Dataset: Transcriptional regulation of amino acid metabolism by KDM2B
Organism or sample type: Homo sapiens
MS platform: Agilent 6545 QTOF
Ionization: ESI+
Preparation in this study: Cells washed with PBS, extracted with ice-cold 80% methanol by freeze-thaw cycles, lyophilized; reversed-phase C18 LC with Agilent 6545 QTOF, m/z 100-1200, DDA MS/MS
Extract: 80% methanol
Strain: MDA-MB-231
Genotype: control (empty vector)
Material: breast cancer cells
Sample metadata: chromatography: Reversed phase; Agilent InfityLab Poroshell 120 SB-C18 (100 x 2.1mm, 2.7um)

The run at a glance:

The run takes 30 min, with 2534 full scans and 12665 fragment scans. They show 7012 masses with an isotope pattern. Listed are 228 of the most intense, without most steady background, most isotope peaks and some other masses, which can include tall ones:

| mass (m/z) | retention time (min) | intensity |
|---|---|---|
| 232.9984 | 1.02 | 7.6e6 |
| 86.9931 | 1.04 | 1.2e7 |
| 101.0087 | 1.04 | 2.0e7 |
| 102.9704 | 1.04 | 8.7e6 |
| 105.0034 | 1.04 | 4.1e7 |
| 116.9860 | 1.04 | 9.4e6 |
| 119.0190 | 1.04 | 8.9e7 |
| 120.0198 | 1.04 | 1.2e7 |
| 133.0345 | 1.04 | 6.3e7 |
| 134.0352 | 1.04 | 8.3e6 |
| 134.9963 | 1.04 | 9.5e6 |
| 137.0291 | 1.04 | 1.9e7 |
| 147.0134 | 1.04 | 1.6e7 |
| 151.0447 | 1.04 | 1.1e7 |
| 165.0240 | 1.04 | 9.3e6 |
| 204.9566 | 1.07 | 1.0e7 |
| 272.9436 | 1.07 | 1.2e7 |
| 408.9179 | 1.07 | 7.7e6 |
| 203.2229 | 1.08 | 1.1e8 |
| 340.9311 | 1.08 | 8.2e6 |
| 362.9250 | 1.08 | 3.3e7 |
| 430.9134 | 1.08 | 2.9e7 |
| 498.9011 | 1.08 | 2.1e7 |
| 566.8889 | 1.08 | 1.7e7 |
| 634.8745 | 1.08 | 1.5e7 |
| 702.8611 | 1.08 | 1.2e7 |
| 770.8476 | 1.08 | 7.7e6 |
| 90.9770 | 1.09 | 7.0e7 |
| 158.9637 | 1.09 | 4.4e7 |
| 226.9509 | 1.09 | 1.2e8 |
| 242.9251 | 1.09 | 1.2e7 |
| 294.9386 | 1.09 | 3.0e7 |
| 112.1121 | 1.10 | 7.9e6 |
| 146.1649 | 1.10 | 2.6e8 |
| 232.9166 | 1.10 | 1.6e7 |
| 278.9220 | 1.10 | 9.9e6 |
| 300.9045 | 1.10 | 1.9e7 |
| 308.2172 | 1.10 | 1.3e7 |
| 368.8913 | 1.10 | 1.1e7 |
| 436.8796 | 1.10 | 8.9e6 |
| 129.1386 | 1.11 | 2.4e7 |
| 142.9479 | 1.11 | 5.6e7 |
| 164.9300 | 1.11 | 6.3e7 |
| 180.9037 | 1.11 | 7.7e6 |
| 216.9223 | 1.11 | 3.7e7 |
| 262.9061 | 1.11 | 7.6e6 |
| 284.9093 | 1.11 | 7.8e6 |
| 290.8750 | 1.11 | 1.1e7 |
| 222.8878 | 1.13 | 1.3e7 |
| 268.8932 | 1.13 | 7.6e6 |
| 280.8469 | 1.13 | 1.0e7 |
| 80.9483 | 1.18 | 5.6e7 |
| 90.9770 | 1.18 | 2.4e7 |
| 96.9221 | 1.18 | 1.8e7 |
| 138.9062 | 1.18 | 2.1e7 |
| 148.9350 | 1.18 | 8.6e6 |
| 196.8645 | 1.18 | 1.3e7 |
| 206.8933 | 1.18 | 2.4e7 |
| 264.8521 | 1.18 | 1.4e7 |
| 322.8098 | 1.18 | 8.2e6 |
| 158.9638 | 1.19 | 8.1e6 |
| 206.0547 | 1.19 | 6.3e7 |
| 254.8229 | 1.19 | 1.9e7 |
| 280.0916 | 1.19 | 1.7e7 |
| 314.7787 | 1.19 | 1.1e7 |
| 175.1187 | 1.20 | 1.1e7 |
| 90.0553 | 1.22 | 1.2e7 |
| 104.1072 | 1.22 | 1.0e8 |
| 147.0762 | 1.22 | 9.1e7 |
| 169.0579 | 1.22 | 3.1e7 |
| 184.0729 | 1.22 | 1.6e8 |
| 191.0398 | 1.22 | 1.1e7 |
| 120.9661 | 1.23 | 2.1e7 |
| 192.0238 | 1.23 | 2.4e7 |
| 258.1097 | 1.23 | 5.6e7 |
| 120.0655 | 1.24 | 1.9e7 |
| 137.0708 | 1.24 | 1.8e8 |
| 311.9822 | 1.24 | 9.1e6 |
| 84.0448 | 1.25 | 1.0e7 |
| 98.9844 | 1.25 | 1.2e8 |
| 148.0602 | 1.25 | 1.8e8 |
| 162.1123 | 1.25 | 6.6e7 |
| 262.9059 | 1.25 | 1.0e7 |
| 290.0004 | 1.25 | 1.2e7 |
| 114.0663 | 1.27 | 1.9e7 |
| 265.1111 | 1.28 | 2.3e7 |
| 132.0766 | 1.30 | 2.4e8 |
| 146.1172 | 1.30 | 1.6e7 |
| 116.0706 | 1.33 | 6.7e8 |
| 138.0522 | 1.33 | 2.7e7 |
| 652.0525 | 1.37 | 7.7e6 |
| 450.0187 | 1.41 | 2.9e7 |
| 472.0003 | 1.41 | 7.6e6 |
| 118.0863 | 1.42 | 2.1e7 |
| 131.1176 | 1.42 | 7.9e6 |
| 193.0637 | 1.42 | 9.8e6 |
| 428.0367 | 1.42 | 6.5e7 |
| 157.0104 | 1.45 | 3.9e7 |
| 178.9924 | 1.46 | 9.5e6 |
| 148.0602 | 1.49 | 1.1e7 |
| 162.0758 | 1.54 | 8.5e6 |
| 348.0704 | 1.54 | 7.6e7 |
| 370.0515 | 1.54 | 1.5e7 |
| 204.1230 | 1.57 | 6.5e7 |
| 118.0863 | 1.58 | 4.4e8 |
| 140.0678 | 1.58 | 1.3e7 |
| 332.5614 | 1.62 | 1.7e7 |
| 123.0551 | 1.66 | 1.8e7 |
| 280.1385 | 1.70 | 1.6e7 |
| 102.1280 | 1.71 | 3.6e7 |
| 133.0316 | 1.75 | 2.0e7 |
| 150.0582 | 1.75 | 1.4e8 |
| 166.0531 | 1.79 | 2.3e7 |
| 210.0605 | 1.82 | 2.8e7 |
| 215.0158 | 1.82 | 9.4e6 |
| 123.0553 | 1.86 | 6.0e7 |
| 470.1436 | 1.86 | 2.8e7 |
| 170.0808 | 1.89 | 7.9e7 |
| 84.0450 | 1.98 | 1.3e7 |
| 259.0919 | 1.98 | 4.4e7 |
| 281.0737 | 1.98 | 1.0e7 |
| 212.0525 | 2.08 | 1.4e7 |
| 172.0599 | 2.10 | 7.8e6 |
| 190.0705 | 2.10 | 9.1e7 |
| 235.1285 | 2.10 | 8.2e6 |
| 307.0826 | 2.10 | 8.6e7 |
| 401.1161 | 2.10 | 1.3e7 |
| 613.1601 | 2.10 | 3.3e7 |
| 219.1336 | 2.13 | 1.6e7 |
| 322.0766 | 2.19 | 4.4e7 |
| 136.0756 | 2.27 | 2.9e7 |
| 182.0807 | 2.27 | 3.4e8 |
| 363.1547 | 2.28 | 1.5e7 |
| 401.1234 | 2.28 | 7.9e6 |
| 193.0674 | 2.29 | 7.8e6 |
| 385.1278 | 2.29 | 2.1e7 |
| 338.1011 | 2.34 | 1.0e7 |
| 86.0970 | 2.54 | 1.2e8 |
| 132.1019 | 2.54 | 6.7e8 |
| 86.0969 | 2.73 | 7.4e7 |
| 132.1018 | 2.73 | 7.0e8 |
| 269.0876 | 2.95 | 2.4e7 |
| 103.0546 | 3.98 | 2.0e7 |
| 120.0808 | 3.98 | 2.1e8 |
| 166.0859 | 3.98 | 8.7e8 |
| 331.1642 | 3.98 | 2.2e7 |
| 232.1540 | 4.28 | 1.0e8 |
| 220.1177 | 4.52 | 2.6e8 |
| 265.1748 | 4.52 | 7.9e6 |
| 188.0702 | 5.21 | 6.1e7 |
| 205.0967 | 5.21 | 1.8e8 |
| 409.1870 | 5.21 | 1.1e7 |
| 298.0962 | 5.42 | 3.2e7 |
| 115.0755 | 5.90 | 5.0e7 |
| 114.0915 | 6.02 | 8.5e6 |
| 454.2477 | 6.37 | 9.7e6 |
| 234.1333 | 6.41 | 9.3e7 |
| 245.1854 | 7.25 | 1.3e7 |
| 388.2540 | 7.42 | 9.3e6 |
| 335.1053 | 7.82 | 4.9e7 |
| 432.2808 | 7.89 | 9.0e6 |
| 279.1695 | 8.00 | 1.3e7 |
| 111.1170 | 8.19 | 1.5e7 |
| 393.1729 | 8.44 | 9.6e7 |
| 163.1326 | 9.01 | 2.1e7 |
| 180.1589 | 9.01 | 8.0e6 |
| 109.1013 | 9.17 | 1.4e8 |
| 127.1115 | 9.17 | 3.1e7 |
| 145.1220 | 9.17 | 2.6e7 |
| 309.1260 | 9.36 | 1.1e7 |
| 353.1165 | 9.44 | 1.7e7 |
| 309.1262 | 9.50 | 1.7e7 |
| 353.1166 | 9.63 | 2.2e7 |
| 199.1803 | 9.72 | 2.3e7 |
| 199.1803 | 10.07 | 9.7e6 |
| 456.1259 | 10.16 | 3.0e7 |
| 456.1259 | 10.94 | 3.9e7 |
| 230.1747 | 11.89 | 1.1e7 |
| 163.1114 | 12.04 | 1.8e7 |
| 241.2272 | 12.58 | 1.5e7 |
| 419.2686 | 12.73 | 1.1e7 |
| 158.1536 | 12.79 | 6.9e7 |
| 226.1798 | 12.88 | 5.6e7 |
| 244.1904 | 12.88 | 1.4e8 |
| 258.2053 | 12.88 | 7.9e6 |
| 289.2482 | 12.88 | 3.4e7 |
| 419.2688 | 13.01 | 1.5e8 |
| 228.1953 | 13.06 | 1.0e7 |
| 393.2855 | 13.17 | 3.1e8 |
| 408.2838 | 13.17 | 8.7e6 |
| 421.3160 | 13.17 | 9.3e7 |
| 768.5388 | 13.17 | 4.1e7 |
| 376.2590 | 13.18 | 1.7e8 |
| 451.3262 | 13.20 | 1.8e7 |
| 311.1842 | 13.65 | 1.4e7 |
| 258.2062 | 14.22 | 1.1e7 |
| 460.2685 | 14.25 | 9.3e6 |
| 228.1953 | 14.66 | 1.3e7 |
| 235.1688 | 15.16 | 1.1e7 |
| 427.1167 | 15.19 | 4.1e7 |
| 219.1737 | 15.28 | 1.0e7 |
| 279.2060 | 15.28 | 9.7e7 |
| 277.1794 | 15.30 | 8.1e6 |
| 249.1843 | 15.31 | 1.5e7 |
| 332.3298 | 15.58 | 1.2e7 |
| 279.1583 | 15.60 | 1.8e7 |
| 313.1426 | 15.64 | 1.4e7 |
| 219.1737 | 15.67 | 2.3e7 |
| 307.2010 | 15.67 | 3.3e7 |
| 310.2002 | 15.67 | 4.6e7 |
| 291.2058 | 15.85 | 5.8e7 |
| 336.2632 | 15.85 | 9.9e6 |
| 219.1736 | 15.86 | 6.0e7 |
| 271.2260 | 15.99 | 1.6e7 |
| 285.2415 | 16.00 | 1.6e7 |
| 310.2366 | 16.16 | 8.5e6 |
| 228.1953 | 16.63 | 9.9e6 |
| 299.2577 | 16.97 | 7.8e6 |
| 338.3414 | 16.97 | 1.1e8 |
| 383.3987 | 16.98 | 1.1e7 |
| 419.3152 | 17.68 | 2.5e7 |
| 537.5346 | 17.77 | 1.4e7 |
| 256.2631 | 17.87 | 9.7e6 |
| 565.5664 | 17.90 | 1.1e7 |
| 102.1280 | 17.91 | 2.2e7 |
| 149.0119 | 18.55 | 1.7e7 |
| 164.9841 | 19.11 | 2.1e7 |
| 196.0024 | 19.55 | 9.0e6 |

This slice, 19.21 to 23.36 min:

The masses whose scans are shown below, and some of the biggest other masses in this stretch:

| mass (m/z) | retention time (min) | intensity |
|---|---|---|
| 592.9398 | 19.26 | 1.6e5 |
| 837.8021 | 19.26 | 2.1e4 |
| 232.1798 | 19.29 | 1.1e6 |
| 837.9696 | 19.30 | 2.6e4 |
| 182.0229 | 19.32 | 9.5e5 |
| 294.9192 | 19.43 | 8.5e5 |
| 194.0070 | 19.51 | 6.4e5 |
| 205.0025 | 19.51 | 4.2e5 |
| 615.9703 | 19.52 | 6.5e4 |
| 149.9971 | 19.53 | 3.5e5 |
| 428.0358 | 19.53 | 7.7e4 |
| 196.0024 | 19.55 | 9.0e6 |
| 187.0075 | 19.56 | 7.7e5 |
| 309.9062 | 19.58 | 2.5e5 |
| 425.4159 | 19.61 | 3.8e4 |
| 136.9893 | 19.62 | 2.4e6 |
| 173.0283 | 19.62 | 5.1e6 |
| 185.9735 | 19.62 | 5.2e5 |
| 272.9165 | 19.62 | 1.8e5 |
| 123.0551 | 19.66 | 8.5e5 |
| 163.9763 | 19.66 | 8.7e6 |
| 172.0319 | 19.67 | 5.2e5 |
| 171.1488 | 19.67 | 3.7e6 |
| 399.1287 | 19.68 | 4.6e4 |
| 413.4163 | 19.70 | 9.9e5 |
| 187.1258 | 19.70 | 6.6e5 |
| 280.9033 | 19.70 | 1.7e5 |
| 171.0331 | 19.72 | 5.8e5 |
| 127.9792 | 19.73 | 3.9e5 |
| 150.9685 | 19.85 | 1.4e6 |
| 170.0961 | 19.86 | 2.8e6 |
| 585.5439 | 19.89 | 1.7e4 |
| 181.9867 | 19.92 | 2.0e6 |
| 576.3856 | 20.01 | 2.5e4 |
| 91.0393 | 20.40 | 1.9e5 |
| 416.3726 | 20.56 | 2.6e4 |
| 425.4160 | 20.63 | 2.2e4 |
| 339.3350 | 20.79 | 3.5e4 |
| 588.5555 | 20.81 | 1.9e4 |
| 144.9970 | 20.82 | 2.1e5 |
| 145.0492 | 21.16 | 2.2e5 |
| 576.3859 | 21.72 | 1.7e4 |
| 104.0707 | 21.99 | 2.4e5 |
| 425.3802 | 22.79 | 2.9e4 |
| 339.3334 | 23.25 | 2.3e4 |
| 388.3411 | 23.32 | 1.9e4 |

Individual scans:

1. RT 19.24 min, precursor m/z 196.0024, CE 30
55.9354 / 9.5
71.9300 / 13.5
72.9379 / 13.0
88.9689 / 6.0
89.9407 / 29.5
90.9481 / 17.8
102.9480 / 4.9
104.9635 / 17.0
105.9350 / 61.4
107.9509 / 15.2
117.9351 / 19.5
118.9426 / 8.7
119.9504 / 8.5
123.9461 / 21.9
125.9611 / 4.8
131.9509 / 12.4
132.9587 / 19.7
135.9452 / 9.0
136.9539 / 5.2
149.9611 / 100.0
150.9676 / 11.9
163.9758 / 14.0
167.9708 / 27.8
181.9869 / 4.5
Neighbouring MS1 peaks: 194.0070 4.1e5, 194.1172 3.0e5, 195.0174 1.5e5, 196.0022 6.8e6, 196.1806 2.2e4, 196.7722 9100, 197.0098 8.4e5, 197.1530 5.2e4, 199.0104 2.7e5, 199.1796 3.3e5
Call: Reads as inorganic or metal-containing ion.

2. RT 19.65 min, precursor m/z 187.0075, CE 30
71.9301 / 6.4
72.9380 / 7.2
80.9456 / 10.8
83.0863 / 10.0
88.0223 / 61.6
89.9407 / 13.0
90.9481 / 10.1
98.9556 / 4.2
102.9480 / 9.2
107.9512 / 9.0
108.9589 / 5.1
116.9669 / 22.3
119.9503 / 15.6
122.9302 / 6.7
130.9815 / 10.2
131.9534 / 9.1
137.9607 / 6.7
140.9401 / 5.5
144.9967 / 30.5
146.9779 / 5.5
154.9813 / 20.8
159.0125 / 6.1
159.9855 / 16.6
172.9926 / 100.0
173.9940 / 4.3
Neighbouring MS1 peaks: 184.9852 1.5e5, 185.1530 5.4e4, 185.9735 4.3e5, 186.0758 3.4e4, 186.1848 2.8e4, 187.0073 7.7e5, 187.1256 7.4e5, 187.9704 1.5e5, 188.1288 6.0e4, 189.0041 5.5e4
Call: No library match. Formula: undetermined. Precursor loses CH4O to 154.9813.

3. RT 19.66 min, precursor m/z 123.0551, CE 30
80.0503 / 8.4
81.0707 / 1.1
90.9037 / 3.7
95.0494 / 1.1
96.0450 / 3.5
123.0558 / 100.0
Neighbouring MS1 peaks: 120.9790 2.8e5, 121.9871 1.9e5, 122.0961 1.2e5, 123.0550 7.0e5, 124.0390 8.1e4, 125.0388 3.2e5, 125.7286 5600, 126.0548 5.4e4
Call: [M+H]+ of C6H6N2O; best candidate, uncertain: Nicotinamide, NC(=O)c1cccnc1. Likely class: Pyridines and derivatives.
Peak assignments:
- 80.0503 C5H6N+ (HNCO lost)
- 96.0450 C5H6NO+ (HCN lost)
- 123.0558 C6H7N2O+ (precursor)
Chance of each structure for C6H6N2O [M+H]+:
- 0.55 Nicotinamide, NC(=O)c1cccnc1
- 0.05 Isonicotinamide, NC(=O)c1ccncc1
- 0.40 none of these

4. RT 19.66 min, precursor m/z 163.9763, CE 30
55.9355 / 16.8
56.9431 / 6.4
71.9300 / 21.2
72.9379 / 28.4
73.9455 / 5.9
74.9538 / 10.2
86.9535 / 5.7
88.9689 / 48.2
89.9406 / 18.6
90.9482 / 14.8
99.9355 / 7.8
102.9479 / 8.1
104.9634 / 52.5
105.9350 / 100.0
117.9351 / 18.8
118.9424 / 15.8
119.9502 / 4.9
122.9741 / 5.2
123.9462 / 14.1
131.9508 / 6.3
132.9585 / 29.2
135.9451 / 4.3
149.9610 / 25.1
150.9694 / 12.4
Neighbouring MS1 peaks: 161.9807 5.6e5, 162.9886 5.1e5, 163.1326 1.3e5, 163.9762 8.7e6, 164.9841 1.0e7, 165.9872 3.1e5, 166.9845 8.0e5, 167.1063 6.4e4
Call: Reads as inorganic or metal-containing ion.

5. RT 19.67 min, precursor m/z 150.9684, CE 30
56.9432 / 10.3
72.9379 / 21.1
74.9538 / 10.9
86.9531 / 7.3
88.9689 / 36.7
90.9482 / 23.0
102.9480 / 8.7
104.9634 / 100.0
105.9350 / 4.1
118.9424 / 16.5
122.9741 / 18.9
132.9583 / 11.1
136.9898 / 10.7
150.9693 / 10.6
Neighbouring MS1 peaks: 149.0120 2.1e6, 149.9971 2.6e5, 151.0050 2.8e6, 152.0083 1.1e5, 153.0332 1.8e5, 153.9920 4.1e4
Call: Reads as inorganic or metal-containing ion.

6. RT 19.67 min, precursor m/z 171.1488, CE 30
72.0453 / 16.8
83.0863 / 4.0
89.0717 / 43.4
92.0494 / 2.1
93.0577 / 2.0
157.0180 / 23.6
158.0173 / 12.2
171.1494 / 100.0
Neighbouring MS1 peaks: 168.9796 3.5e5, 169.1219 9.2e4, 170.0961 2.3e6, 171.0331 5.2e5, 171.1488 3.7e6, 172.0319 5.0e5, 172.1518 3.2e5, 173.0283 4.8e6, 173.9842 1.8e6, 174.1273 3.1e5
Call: [M+H]+ of C9H18N2O; best candidate, uncertain: 3-Cyclohexyl-1,1-dimethylurea, CN(C)C(=O)NC1CCCCC1.
Peak assignments:
- 72.0453 C3H6NO+ (C6H13N lost)
- 83.0863 C6H11+ (C3H8N2O lost)
- 89.0717 C3H9N2O+ (C6H10 lost)
- 92.0494 C6H6N+
- 171.1494 C9H19N2O+ (precursor)
Chance of each structure for C9H18N2O [M+H]+:
- 0.67 3-Cyclohexyl-1,1-dimethylurea, CN(C)C(=O)NC1CCCCC1
- 0.33 none of these

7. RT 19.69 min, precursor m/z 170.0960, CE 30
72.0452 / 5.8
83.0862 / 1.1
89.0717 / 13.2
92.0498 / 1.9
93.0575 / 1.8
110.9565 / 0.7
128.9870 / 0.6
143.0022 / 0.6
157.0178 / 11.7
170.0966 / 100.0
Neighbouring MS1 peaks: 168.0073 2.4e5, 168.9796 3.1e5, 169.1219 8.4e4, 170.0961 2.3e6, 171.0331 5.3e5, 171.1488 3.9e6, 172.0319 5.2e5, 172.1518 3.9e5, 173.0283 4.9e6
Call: Ion formula C12H12N+; adduct and structure open.

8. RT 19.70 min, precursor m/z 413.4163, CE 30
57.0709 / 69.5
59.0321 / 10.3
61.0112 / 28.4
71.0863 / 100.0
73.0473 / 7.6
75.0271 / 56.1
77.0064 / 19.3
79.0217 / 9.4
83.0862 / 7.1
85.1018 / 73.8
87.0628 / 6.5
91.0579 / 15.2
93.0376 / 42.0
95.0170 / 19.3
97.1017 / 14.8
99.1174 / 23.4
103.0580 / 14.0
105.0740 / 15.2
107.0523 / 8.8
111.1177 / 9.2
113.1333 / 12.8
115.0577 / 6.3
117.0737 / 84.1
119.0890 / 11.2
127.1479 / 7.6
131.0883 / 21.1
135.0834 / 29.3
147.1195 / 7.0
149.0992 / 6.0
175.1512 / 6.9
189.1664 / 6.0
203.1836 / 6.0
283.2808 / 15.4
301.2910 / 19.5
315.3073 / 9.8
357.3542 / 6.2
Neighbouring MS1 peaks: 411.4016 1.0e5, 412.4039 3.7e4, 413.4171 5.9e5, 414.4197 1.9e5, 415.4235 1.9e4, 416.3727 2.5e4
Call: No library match. Formula: undetermined. Small ions: 113.1333 C8H17+, 111.1177 C8H15+, 99.1174 C7H15+, 97.1017 C7H13+, 85.1018 C6H13+, 83.0862 C6H11+.

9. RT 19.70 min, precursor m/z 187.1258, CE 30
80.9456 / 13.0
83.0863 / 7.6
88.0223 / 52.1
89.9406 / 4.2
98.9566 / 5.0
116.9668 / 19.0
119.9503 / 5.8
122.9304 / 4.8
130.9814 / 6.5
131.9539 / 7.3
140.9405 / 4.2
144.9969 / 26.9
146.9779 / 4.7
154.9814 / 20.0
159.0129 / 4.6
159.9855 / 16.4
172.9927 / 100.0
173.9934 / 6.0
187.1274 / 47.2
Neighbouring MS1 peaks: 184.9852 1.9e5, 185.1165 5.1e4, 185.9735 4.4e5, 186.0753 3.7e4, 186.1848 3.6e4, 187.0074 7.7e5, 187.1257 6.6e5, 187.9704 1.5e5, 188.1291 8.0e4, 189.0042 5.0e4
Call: C9H19N2S+; most likely C9H18N2S as [M+H]+. No structure assigned. Some main peaks are unassigned, so the spectrum may be mixed. The spectrum may be mixed.

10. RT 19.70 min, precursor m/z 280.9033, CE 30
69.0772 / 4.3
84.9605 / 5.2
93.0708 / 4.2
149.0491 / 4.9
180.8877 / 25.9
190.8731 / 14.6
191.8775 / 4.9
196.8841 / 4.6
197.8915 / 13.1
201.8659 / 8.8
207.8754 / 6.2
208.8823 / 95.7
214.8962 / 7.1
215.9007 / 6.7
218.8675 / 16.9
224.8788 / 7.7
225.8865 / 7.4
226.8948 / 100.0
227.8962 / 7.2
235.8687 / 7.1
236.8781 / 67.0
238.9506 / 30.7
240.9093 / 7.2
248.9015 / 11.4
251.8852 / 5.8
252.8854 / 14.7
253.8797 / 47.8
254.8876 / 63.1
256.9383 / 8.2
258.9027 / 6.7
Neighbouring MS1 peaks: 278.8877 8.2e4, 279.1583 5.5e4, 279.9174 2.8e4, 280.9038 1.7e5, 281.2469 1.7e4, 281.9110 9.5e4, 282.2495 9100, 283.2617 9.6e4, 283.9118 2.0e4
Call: Reads as inorganic or metal-containing ion.

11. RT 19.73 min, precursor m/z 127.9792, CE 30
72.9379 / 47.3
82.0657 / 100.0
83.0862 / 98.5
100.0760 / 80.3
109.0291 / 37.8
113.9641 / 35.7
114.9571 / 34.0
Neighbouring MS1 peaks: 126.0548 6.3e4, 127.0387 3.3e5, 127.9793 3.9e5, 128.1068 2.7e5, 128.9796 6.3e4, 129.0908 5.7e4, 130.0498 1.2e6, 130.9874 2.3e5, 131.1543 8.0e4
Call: Reads as iron adduct ion (FeC3H6NO+). A better scan would help confirm this.

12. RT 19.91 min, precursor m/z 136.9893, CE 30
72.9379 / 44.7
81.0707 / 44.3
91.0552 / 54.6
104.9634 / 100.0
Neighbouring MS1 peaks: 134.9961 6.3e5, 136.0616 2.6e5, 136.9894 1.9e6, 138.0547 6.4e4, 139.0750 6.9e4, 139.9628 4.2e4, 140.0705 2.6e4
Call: Reads as iron adduct ion (FeC2H9O3+). A better scan would help confirm this.

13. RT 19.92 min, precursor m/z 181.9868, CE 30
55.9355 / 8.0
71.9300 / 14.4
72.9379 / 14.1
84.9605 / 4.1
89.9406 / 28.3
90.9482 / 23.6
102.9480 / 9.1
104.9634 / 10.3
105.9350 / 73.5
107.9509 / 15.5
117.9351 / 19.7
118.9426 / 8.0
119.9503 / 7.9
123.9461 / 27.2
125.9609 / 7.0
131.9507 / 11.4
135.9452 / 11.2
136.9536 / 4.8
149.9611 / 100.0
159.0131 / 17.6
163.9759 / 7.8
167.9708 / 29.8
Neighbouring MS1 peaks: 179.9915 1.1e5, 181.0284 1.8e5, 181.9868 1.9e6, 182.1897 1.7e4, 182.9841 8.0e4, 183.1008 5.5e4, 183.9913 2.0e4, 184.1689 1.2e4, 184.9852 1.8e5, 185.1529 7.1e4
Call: Reads as inorganic or metal-containing ion.

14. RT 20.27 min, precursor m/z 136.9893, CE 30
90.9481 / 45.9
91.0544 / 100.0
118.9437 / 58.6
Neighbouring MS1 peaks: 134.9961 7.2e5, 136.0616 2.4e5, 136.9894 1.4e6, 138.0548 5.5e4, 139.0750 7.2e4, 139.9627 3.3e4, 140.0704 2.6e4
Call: Reads as inorganic or metal-containing ion.

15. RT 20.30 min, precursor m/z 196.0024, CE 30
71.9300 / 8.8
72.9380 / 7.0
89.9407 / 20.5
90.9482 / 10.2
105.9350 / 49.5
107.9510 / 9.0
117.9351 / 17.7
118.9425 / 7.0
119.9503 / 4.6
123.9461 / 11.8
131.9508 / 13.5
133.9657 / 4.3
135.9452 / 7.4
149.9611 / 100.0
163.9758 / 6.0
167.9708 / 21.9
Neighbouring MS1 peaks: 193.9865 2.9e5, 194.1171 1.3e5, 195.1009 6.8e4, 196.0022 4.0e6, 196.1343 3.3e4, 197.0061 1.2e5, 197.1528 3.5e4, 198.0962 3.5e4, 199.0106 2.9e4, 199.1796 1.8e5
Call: Reads as inorganic or metal-containing ion.

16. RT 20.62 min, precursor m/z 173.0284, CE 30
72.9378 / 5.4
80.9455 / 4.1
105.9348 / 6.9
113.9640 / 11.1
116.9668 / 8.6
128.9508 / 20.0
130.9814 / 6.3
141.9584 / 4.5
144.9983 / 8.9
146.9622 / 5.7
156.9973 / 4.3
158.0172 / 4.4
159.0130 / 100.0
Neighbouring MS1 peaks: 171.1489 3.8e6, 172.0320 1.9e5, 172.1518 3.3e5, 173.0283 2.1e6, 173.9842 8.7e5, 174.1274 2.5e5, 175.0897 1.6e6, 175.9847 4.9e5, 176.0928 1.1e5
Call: Reads as inorganic or metal-containing ion.

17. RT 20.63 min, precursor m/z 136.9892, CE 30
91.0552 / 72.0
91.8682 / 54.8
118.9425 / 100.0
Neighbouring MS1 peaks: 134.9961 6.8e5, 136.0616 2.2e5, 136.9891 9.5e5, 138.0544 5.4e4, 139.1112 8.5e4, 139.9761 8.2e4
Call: Reads as inorganic or metal-containing ion.

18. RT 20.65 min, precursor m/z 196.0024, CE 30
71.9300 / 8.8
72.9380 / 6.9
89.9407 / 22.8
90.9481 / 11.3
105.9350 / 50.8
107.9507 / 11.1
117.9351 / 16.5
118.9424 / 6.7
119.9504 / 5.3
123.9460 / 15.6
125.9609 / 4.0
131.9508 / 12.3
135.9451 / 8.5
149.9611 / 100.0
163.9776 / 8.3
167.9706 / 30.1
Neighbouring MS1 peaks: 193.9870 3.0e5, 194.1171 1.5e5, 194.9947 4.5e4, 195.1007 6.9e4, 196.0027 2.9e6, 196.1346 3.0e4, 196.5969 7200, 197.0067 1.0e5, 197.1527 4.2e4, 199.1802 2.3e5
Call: Reads as inorganic or metal-containing ion.

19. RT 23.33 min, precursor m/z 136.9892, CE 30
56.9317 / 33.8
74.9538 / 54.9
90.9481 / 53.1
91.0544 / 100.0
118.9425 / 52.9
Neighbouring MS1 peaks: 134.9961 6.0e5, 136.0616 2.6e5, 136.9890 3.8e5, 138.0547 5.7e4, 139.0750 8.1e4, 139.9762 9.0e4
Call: Reads as inorganic or metal-containing ion.

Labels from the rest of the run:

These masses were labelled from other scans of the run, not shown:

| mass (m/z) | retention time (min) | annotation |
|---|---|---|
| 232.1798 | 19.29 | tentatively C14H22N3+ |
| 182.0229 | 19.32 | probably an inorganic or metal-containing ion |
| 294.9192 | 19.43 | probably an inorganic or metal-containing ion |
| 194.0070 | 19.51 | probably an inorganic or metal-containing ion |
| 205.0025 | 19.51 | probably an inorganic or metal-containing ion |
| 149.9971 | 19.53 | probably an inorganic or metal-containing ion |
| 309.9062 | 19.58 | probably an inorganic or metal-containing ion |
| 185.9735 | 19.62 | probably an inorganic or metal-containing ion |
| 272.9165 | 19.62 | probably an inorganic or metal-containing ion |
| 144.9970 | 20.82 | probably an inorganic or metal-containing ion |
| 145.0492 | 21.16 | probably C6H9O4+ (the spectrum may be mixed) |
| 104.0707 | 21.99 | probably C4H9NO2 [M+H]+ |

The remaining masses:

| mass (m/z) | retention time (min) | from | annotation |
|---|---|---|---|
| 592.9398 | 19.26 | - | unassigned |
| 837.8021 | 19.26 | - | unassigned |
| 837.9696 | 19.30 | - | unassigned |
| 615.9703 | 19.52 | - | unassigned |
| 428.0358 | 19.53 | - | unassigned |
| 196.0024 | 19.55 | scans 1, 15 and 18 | probably an inorganic or metal-containing ion |
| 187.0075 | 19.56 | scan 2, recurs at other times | unassigned (perhaps background, or a peak's tail) |
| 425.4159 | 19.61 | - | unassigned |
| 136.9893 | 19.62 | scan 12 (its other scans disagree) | probably an iron adduct ion |
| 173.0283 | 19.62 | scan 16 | probably an inorganic or metal-containing ion |
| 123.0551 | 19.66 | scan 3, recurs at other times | tentatively Nicotinamide, C6H6N2O [M+H]+ (perhaps background, or a peak's tail) |
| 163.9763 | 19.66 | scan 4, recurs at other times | probably an inorganic or metal-containing ion (perhaps background, or a peak's tail) |
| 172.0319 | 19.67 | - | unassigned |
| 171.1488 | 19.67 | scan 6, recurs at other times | tentatively 3-Cyclohexyl-1,1-dimethylurea, C9H18N2O [M+H]+ (perhaps background, or a peak's tail) |
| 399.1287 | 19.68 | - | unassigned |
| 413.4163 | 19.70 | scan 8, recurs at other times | unassigned (perhaps background, or a peak's tail) |
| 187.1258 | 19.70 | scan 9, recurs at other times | probably C9H18N2S [M+H]+ (the spectrum may be mixed) (perhaps background, or a peak's tail) |
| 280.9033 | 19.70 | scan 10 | probably an inorganic or metal-containing ion |
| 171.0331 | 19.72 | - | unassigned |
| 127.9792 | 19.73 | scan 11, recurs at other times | probably an iron adduct ion (perhaps background, or a peak's tail) |
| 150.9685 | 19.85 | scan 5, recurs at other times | probably an inorganic or metal-containing ion (perhaps background, or a peak's tail) |
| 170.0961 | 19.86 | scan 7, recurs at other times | probably C12H12N+ (perhaps background, or a peak's tail) |
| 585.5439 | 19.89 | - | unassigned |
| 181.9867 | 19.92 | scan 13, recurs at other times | probably an inorganic or metal-containing ion (perhaps background, or a peak's tail) |
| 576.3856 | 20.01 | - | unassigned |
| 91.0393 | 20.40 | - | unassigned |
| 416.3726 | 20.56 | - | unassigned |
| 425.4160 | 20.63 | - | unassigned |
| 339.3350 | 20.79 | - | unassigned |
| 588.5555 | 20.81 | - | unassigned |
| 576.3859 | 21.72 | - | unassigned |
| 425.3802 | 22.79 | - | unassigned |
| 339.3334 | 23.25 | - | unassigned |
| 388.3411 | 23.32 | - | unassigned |